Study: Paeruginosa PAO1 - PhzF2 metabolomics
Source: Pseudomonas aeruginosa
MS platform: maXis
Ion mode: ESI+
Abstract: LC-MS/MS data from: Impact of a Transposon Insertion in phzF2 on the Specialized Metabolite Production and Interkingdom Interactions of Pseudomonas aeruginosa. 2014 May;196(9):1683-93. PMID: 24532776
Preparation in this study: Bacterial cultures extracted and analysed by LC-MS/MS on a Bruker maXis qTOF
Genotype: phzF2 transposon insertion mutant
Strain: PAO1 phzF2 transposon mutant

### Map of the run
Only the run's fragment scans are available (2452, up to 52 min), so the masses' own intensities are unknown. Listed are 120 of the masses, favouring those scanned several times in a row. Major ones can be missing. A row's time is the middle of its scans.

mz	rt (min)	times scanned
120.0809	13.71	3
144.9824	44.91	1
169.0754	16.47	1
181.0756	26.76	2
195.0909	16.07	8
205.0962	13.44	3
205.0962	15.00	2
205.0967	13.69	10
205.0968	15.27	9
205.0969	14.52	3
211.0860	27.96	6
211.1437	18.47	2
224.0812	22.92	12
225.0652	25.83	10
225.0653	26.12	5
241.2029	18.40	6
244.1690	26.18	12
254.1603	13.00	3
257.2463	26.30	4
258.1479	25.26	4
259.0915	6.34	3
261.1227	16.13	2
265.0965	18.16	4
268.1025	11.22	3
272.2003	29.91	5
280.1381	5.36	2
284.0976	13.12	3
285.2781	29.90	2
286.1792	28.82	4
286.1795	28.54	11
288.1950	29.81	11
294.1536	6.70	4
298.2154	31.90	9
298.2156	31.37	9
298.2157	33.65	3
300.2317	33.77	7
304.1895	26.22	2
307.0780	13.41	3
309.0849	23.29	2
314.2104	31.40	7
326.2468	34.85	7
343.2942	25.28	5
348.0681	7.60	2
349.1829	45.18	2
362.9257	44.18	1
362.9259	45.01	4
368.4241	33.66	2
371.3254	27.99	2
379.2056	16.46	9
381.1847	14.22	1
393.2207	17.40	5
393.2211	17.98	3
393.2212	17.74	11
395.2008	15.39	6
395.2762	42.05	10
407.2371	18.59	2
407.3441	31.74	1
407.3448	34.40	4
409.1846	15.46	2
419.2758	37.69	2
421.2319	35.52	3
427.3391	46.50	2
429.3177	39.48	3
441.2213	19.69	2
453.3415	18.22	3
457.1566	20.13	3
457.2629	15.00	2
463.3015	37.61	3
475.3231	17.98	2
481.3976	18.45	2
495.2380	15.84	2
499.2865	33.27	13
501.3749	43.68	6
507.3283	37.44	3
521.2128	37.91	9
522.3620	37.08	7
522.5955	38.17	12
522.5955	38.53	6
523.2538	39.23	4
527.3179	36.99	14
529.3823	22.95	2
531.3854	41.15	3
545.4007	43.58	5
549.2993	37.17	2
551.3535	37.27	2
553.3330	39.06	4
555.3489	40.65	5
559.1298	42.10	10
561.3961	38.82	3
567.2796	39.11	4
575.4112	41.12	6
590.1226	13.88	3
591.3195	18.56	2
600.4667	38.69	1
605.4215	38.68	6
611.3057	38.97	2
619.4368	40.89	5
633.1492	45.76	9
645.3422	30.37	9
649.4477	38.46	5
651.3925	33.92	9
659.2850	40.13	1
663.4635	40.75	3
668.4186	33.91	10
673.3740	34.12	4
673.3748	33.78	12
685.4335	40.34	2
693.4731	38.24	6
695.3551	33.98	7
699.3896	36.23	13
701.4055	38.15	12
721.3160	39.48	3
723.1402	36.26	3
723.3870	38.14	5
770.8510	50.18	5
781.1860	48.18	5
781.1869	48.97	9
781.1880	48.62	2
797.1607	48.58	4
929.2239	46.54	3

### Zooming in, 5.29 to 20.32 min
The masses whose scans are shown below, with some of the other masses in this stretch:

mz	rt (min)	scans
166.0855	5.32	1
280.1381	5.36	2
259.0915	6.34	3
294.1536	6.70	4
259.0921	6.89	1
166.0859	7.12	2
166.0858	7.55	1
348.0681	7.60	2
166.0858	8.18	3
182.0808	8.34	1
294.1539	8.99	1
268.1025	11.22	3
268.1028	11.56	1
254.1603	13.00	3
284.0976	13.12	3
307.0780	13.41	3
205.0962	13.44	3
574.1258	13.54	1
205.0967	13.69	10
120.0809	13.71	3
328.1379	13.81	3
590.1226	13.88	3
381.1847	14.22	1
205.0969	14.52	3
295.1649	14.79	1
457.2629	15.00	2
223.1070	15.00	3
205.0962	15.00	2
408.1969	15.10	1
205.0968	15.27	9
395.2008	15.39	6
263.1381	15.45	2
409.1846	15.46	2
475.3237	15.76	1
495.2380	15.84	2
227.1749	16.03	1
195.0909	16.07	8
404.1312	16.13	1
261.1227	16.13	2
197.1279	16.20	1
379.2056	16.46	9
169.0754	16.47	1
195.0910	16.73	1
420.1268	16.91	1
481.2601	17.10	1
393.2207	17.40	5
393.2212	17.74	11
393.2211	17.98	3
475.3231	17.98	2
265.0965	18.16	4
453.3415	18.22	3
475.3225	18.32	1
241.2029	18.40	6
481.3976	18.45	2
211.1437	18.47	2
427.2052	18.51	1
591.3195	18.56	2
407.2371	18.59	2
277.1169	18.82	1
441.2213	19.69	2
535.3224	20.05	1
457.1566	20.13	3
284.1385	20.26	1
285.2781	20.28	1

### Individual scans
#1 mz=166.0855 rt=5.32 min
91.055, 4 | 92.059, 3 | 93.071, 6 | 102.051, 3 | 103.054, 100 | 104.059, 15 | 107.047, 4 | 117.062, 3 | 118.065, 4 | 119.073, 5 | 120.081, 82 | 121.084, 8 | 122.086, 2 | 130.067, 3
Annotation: [M+H]+ of C9H11NO2; best candidate, uncertain: Phenylalanine, NC(Cc1ccccc1)C(=O)O. (p = 0.50).
Peak assignments: 93.071: C7H9+; 103.054: C8H7+; 118.065: C8H8N+; 120.081: C8H10N+
Structure candidates for C9H11NO2 [M+H]+, most likely first: Phenylalanine, NC(Cc1ccccc1)C(=O)O: 50%; other: 50%

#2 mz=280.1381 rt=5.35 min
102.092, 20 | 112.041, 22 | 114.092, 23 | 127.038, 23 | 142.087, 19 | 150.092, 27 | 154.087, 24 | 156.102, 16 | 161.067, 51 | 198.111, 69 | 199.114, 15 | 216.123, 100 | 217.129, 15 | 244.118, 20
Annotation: Tentative composition C11H22NO7+. A better scan would help confirm this. (p = 0.58).
Peak assignments: 102.092: C5H12NO+; 112.041: C5H6NO2+; 114.092: C6H12NO+; 127.038: C6H7O3+; 142.087: C7H12NO2+; 150.092: C9H12NO+; 154.087: C8H12NO2+; 156.102: C8H14NO2+; 198.111: C10H16NO3+; 216.123: C10H18NO4+; 244.118: C11H18NO5+
Structure candidates for C11H21NO7 [M+H]+, most likely first: CC(C)C(NCC(=O)C(O)C(O)C(O)CO)C(=O)O: 12%; N-(1-Deoxy-1-fructosyl)valine, CC(C)C(NCC1(O)OC(CO)C(O)C1O)C(=O)O: 11%; N-(1-deoxy-fructopyranos-1-yl)-valine betaine, CC(C)C(NCC1(O)OCC(O)C(O)C1O)C(=O)O: 10%; CC(C)C(NC(C=O)C(O)C(O)C(O)CO)C(=O)O: 4%; other: 63%

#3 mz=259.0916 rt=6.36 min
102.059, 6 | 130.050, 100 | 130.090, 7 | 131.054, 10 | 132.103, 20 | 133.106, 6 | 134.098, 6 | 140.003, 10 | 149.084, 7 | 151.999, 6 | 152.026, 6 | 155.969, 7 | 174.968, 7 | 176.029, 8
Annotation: Tentative composition C10H15N2O6+. A better scan would help confirm this. (p = 0.71).
Peak assignments: 130.050: C5H8NO3+; 134.098: C9H12N+

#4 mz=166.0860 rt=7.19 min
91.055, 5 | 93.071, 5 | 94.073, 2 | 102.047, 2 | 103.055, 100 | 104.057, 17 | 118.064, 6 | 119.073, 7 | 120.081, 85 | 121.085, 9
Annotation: [M+H]+ of C9H11NO2; best candidate, uncertain: Phenylalanine, NC(Cc1ccccc1)C(=O)O. (p = 0.50).
Peak assignments: 91.055: C7H7+; 93.071: C7H9+; 103.055: C8H7+; 118.064: C8H8N+; 120.081: C8H10N+
Structure candidates for C9H11NO2 [M+H]+, most likely first: Phenylalanine, NC(Cc1ccccc1)C(=O)O: 50%; other: 50%

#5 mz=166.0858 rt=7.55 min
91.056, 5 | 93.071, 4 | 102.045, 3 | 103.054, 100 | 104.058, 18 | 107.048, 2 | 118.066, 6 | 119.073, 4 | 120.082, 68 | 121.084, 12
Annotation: [M+H]+ of C9H11NO2; best candidate, uncertain: Phenylalanine, NC(Cc1ccccc1)C(=O)O. (p = 0.50).
Peak assignments: 93.071: C7H9+; 103.054: C8H7+; 118.066: C8H8N+; 120.082: C8H10N+
Structure candidates for C9H11NO2 [M+H]+, most likely first: Phenylalanine, NC(Cc1ccccc1)C(=O)O: 50%; other: 50%

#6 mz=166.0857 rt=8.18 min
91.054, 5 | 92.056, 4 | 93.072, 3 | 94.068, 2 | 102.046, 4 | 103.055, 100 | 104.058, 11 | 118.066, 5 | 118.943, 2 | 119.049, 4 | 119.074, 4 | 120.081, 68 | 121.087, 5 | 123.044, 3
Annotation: [M+H]+ of C9H11NO2; best candidate, uncertain: Phenylalanine, NC(Cc1ccccc1)C(=O)O. (p = 0.50).
Peak assignments: 91.054: C7H7+; 103.055: C8H7+; 118.066: C8H8N+; 120.081: C8H10N+
Structure candidates for C9H11NO2 [M+H]+, most likely first: Phenylalanine, NC(Cc1ccccc1)C(=O)O: 50%; other: 50%

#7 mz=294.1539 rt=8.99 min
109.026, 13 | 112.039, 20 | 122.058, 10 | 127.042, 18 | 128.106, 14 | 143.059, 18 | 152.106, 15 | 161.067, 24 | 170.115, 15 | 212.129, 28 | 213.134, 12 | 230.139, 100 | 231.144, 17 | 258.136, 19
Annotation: Formula candidates: C12H24NO7+ 0.11.

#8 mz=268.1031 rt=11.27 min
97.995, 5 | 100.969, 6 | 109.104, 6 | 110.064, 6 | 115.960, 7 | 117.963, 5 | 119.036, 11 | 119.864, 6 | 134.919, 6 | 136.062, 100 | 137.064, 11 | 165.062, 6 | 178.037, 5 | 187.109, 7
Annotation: [M+H]+ of C10H13N5O4; best candidate, uncertain: Adenosine, Nc1ncnc2c1ncn2C1OC(CO)C(O)C1O. A better scan would help confirm this. (p = 0.68).
Peak assignments: 136.062: C5H6N5+; 178.037: C6H4N5O2+
Structure candidates for C10H13N5O4 [M+H]+, most likely first: Adenosine, Nc1ncnc2c1ncn2C1OC(CO)C(O)C1O: 68%; other: 32%

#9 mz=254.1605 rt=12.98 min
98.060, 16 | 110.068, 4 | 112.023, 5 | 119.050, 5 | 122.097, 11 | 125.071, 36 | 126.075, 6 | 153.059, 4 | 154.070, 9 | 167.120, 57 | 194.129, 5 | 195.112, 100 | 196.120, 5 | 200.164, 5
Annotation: [M+H]+ of C11H19N5O2; a weak lead is Verpacamide A, NC(N)=NCCCC1NC(=O)C2CCCN2C1=O or something close to it. (p = 0.50).
Peak assignments: 98.060: C5H8NO+; 119.050: C8H7O+; 122.097: C8H12N+; 125.071: C6H9N2O+; 194.129: C10H16N3O+; 195.112: C10H15N2O2+; 196.120: C8H14N5O+
Structure candidates for C11H19N5O2 [M+H]+, most likely first: Verpacamide A, NC(N)=NCCCC1NC(=O)C2CCCN2C1=O: 41%; other: 59%

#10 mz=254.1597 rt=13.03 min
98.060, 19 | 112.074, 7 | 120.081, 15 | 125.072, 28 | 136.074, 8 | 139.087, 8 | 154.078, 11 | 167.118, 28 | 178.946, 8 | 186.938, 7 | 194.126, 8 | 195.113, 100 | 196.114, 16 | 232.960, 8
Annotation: Small ions: 120.081 C8H10N+.

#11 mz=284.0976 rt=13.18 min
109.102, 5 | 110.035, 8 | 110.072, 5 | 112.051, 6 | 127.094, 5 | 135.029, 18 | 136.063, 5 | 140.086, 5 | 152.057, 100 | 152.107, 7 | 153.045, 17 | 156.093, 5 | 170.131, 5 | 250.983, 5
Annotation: C10H14N5O5+; most likely C10H13N5O5 as [M+H]+. No structure assigned. (p = 0.88). Likely class: Purine nucleosides. A better scan would help confirm this.
Peak assignments: 110.035: C4H4N3O+; 110.072: C5H8N3+; 112.051: C4H6N3O+; 152.057: C5H6N5O+
Structure candidates for C10H13N5O5 [M+H]+, most likely first: Guanosine, Nc1nc2c(ncn2C2OC(CO)C(O)C2O)c(=O)[nH]1: 35%; other: 65%

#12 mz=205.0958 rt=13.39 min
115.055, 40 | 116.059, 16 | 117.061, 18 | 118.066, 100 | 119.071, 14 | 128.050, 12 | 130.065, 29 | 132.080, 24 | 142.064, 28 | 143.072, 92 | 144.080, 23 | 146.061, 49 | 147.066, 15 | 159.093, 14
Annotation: Likely Tryptophan, NC(Cc1c[nH]c2ccccc12)C(=O)O (C11H12N2O2, [M+H]+). (p = 0.71). Likely class: Indoles and derivatives.
Peak assignments: 115.055: C9H7+; 118.066: C8H8N+; 128.050: C9H6N+; 130.065: C9H8N+ indolylmethyl (quinolinium); 132.080: C9H10N+; 144.080: C10H10N+; 146.061: C9H8NO+; 159.093: C10H11N2+ tryptophan immonium
Structure candidates for C11H12N2O2 [M+H]+, most likely first: Tryptophan, NC(Cc1c[nH]c2ccccc12)C(=O)O: 71%; other: 29%

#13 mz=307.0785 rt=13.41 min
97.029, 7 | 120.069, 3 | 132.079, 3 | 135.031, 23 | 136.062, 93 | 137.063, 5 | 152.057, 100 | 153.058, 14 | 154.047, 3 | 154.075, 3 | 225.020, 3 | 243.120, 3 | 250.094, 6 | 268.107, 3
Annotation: Formula candidates: C14H15N2O4S+ 0.10.

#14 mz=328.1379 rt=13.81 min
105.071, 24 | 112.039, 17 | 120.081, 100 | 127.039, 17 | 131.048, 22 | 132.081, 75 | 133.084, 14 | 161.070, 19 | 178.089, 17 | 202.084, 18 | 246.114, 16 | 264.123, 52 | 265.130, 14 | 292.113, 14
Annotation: Tentative composition C15H22NO7+. A better scan would help confirm this. (p = 0.73).
Peak assignments: 105.071: C8H9+; 112.039: C5H6NO2+; 120.081: C8H10N+; 127.039: C6H7O3+; 131.048: C9H7O+; 132.081: C9H10N+; 246.114: C14H16NO3+; 264.123: C14H18NO4+

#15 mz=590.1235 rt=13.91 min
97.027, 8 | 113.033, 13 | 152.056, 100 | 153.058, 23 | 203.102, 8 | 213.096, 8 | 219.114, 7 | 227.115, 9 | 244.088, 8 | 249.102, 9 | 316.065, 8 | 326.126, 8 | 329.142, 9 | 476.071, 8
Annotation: Tentative composition C19H25N7O13P+. (p = 0.56).
Peak assignments: 97.027: C5H5O2+
Structure candidates for C19H24N7O13P [M+H]+, most likely first: N=c1nc(O)c2ncn(C3OC(COP(=O)(O)OC4C(O)C(CO)OC4n4ccc(O)nc4=O)C(O)C3O)c2[nH]1: 15%; Nc1nc2c(ncn2C2OC(CO)C(OP(=O)(O)OCC3OC(n4ccc(=O)[nH]c4=O)C(O)C3O)C2O)c(=O)[nH]1: 6%; Nc1nc2c(ncn2C2OC(COP(=O)(O)OC3C(CO)OC(n4ccc(=O)[nH]c4=O)C3O)C(O)C2O)c(=O)[nH]1: 5%; other: 74%

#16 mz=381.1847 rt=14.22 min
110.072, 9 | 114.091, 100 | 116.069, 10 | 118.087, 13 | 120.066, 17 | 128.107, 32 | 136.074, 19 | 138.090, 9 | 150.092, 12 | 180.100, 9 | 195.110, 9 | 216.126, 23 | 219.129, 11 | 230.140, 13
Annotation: Mass differences fit C6H10O5 to 219.129. Small ions: 120.066 C4H10NO3+, 118.087 C5H12NO2+, 116.069 C5H10NO2+.

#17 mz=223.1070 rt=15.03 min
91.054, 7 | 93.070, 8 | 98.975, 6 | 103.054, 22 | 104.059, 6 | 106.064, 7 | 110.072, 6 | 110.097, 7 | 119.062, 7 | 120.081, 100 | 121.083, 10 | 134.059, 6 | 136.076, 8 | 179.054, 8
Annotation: Tentative composition C11H15N2O3+. (p = 0.54). Likely class: Carboxylic acids and derivatives.
Peak assignments: 91.054: C7H7+; 93.070: C7H9+; 103.054: C8H7+; 106.064: C7H8N+; 110.097: C7H12N+; 120.081: C8H10N+; 134.059: C8H8NO+; 136.076: C8H10NO+

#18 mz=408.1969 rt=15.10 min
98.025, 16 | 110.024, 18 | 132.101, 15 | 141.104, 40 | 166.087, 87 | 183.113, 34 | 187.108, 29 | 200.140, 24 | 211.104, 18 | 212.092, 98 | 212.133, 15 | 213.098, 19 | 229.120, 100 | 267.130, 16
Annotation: Tentative composition C16H30N3O9+. A better scan would help confirm this. (p = 0.63).
Peak assignments: 98.025: C4H4NO2+; 110.024: C5H4NO2+; 132.101: C6H14NO2+; 141.104: C7H13N2O+; 166.087: C9H12NO2+; 183.113: C9H15N2O2+; 187.108: C8H15N2O3+; 200.140: C9H18N3O2+; 212.092: C10H14NO4+; 229.120: C10H17N2O4+

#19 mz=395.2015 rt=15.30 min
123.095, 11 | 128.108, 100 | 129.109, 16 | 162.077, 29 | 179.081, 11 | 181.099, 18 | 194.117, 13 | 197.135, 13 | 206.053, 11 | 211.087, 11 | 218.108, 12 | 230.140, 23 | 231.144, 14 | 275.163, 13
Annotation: Not annotated.

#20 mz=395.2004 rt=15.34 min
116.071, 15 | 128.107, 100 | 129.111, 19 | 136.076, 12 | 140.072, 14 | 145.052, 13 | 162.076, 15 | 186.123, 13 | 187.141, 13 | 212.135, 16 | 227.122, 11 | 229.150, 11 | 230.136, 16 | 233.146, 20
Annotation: Mass differences fit C6H10O5 to 233.146. Small ions: 140.072 C7H10NO2+, 116.071 C5H10NO2+.

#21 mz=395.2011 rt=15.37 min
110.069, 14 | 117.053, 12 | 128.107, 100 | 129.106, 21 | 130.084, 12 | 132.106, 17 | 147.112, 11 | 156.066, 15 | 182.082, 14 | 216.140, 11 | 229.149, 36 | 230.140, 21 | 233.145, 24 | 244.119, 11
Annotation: Mass differences fit C6H10O5 to 233.145. Small ions: 147.112 C6H15N2O2+, 117.053 C5H9O3+.

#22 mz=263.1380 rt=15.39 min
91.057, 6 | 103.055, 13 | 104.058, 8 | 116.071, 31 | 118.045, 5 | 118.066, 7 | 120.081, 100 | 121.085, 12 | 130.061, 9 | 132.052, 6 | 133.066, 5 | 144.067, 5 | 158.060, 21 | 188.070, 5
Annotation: Small ions: 120.081 C8H10N+, 118.066 C8H8N+, 116.071 C5H10NO2+. Formula candidates: C14H19N2O3+ 0.13.

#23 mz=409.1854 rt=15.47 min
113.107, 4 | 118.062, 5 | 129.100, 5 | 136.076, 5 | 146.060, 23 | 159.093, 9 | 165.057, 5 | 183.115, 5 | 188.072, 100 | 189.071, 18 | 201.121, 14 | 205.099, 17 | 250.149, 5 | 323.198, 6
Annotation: C22H25N4O4+; most likely C22H24N4O4 as [M+H]+. No structure assigned. A better scan would help confirm this. (p = 0.71).
Peak assignments: 113.107: C6H13N2+; 118.062: C3H8N3O2+; 136.076: C8H10NO+; 146.060: C9H8NO+; 159.093: C10H11N2+; 183.115: C9H15N2O2+; 188.072: C11H10NO2+; 189.071: C15H9+; 205.099: C11H13N2O2+

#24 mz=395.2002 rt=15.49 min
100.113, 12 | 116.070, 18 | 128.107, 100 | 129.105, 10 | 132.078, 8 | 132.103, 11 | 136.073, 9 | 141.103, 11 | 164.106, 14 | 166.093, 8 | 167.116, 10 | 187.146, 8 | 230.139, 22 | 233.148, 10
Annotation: Mass differences fit C6H10O5 to 233.148. Small ions: 116.070 C5H10NO2+, 100.113 C6H14N+. Formula candidates: C23H27N2O4+ 0.26.

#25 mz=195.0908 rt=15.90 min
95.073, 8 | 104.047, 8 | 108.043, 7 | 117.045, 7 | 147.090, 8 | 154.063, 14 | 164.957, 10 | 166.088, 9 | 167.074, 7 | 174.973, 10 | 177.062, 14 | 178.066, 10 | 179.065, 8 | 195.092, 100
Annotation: Tentative composition C13H11N2+. A better scan would help confirm this.

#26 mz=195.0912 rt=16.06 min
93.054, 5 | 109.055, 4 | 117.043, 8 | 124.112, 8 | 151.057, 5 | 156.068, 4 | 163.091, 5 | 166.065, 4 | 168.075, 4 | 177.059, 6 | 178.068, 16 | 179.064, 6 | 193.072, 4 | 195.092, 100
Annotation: Mass differences fit C6H6 to 117.043.

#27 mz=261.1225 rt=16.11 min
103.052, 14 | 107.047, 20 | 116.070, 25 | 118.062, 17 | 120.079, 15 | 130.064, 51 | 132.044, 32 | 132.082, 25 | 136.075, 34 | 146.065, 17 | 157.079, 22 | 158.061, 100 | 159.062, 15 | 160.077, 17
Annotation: C14H17N2O3+; most likely C14H16N2O3 as [M+H]+. No structure assigned. A better scan would help confirm this. (p = 0.71).
Peak assignments: 116.070: C5H10NO2+; 130.064: C9H8N+; 132.044: C8H6NO+; 132.082: C9H10N+; 136.075: C8H10NO+; 158.061: C10H8NO+; 160.077: C10H10NO+

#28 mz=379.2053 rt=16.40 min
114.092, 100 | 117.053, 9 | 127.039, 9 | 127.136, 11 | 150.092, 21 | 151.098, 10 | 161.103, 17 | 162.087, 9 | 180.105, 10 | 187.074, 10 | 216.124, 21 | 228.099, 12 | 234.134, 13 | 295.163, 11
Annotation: Small ions: 117.053 C5H9O3+.

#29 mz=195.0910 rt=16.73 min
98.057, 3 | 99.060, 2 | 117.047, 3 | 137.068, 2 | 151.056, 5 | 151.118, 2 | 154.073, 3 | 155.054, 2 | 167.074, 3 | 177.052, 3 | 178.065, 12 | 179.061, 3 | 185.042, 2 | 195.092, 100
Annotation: Formula candidates: C13H11N2+ 0.73. If right, neutral C13H10N2, [M+H]+. Under C13H11N2+: assigned product ions: 179.061 C12H7N2+, 178.065 C13H8N+, 151.056 C12H7+.

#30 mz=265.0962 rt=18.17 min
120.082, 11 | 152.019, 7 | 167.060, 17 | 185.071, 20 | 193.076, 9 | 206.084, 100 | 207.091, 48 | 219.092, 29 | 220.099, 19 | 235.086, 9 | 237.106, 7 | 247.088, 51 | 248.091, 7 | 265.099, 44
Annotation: Likely Perlolyrine, OCc1ccc(-c2nccc3c2[nH]c2ccccc23)o1 (C16H12N2O2, [M+H]+). (p = 0.71).
Peak assignments: 167.060: C11H7N2+; 185.071: C11H9N2O+; 193.076: C13H9N2+; 207.091: C14H11N2+; 219.092: C15H11N2+; 235.086: C15H11N2O+; 247.088: C16H11N2O+; 265.099: precursor
Structure candidates for C16H12N2O2 [M+H]+, most likely first: Perlolyrine, OCc1ccc(-c2nccc3c2[nH]c2ccccc23)o1: 71%; other: 29%

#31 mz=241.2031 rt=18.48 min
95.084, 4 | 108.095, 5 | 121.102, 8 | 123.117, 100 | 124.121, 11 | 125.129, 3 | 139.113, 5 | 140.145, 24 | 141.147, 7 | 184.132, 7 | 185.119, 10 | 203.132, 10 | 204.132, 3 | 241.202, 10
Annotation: Small ions: 140.145 C9H18N+. Formula candidates: C12H25N4O+ 0.12.

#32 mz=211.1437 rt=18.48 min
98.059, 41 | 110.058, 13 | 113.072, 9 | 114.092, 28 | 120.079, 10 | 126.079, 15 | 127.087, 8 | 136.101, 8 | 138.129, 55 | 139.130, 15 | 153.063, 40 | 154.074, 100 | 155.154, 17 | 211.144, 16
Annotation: [M+H]+ of C11H18N2O2; a weak lead is Cyclo(proline-leucine), CC(C)CC1NC(=O)C2CCCN2C1=O or something close to it. (p = 0.55). Likely class: Carboxylic acids and derivatives. A better scan would help confirm this.
Peak assignments: 98.059: C5H8NO+; 113.072: C5H9N2O+; 114.092: C6H12NO+; 127.087: C6H11N2O+; 138.129: C9H16N+; 155.154: C9H19N2+; 211.144: precursor
Structure candidates for C11H18N2O2 [M+H]+, most likely first: Cyclo(proline-leucine), CC(C)CC1NC(=O)C2CCCN2C1=O: 29%; other: 71%

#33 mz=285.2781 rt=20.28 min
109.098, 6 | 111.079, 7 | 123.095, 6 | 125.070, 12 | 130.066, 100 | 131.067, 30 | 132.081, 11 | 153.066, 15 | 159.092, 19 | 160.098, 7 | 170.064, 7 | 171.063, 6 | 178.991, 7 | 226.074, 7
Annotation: Unknown.

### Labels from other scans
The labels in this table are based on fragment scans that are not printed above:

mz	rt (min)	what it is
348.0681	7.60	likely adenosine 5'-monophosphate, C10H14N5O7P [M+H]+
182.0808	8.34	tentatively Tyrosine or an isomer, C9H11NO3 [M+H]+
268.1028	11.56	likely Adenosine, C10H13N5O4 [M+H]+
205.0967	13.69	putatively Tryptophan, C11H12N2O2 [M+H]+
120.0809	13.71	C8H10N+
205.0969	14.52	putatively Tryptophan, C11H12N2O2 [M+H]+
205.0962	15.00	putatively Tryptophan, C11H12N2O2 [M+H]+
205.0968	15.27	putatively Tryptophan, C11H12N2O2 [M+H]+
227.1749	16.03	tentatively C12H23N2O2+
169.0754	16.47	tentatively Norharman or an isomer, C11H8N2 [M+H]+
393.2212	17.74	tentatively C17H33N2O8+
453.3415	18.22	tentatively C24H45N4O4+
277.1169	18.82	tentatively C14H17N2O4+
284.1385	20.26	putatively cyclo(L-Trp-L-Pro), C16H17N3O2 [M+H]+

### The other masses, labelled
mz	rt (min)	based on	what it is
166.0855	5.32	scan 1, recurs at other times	tentatively Phenylalanine, C9H11NO2 [M+H]+ (perhaps background, or a peak's tail)
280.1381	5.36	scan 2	tentatively C11H22NO7+
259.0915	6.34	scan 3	tentatively C10H15N2O6+
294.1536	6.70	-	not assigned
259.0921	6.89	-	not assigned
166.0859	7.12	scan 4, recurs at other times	tentatively Phenylalanine, C9H11NO2 [M+H]+ (perhaps background, or a peak's tail)
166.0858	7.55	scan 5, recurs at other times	tentatively Phenylalanine, C9H11NO2 [M+H]+ (perhaps background, or a peak's tail)
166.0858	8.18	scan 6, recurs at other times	tentatively Phenylalanine, C9H11NO2 [M+H]+ (perhaps background, or a peak's tail)
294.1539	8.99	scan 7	not assigned
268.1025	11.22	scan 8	tentatively Adenosine, C10H13N5O4 [M+H]+
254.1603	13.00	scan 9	tentatively Verpacamide A or an isomer, C11H19N5O2 [M+H]+
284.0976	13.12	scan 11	probably C10H13N5O5 [M+H]+
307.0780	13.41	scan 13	not assigned
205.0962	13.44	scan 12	likely Tryptophan, C11H12N2O2 [M+H]+
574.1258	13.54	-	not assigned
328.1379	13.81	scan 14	tentatively C15H22NO7+
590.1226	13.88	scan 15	tentatively C19H25N7O13P+
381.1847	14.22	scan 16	not assigned
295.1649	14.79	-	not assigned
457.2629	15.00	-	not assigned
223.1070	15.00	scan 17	tentatively C11H15N2O3+
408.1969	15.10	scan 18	tentatively C16H30N3O9+
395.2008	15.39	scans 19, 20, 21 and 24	not assigned
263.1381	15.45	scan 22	not assigned
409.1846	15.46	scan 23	probably C22H24N4O4 [M+H]+
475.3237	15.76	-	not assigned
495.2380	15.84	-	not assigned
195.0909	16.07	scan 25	tentatively C13H11N2+
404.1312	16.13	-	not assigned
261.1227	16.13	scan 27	probably C14H16N2O3 [M+H]+
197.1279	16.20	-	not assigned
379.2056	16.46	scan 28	not assigned
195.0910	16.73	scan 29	not assigned
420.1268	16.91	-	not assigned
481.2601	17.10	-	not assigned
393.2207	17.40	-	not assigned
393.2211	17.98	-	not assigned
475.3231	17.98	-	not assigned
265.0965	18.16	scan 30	likely Perlolyrine, C16H12N2O2 [M+H]+
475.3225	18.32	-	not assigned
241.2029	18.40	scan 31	not assigned
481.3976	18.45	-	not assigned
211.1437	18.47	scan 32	tentatively Cyclo(proline-leucine) or an isomer, C11H18N2O2 [M+H]+
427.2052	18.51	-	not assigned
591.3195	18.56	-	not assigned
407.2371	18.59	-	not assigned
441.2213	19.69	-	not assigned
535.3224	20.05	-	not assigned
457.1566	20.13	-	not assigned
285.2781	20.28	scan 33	not assigned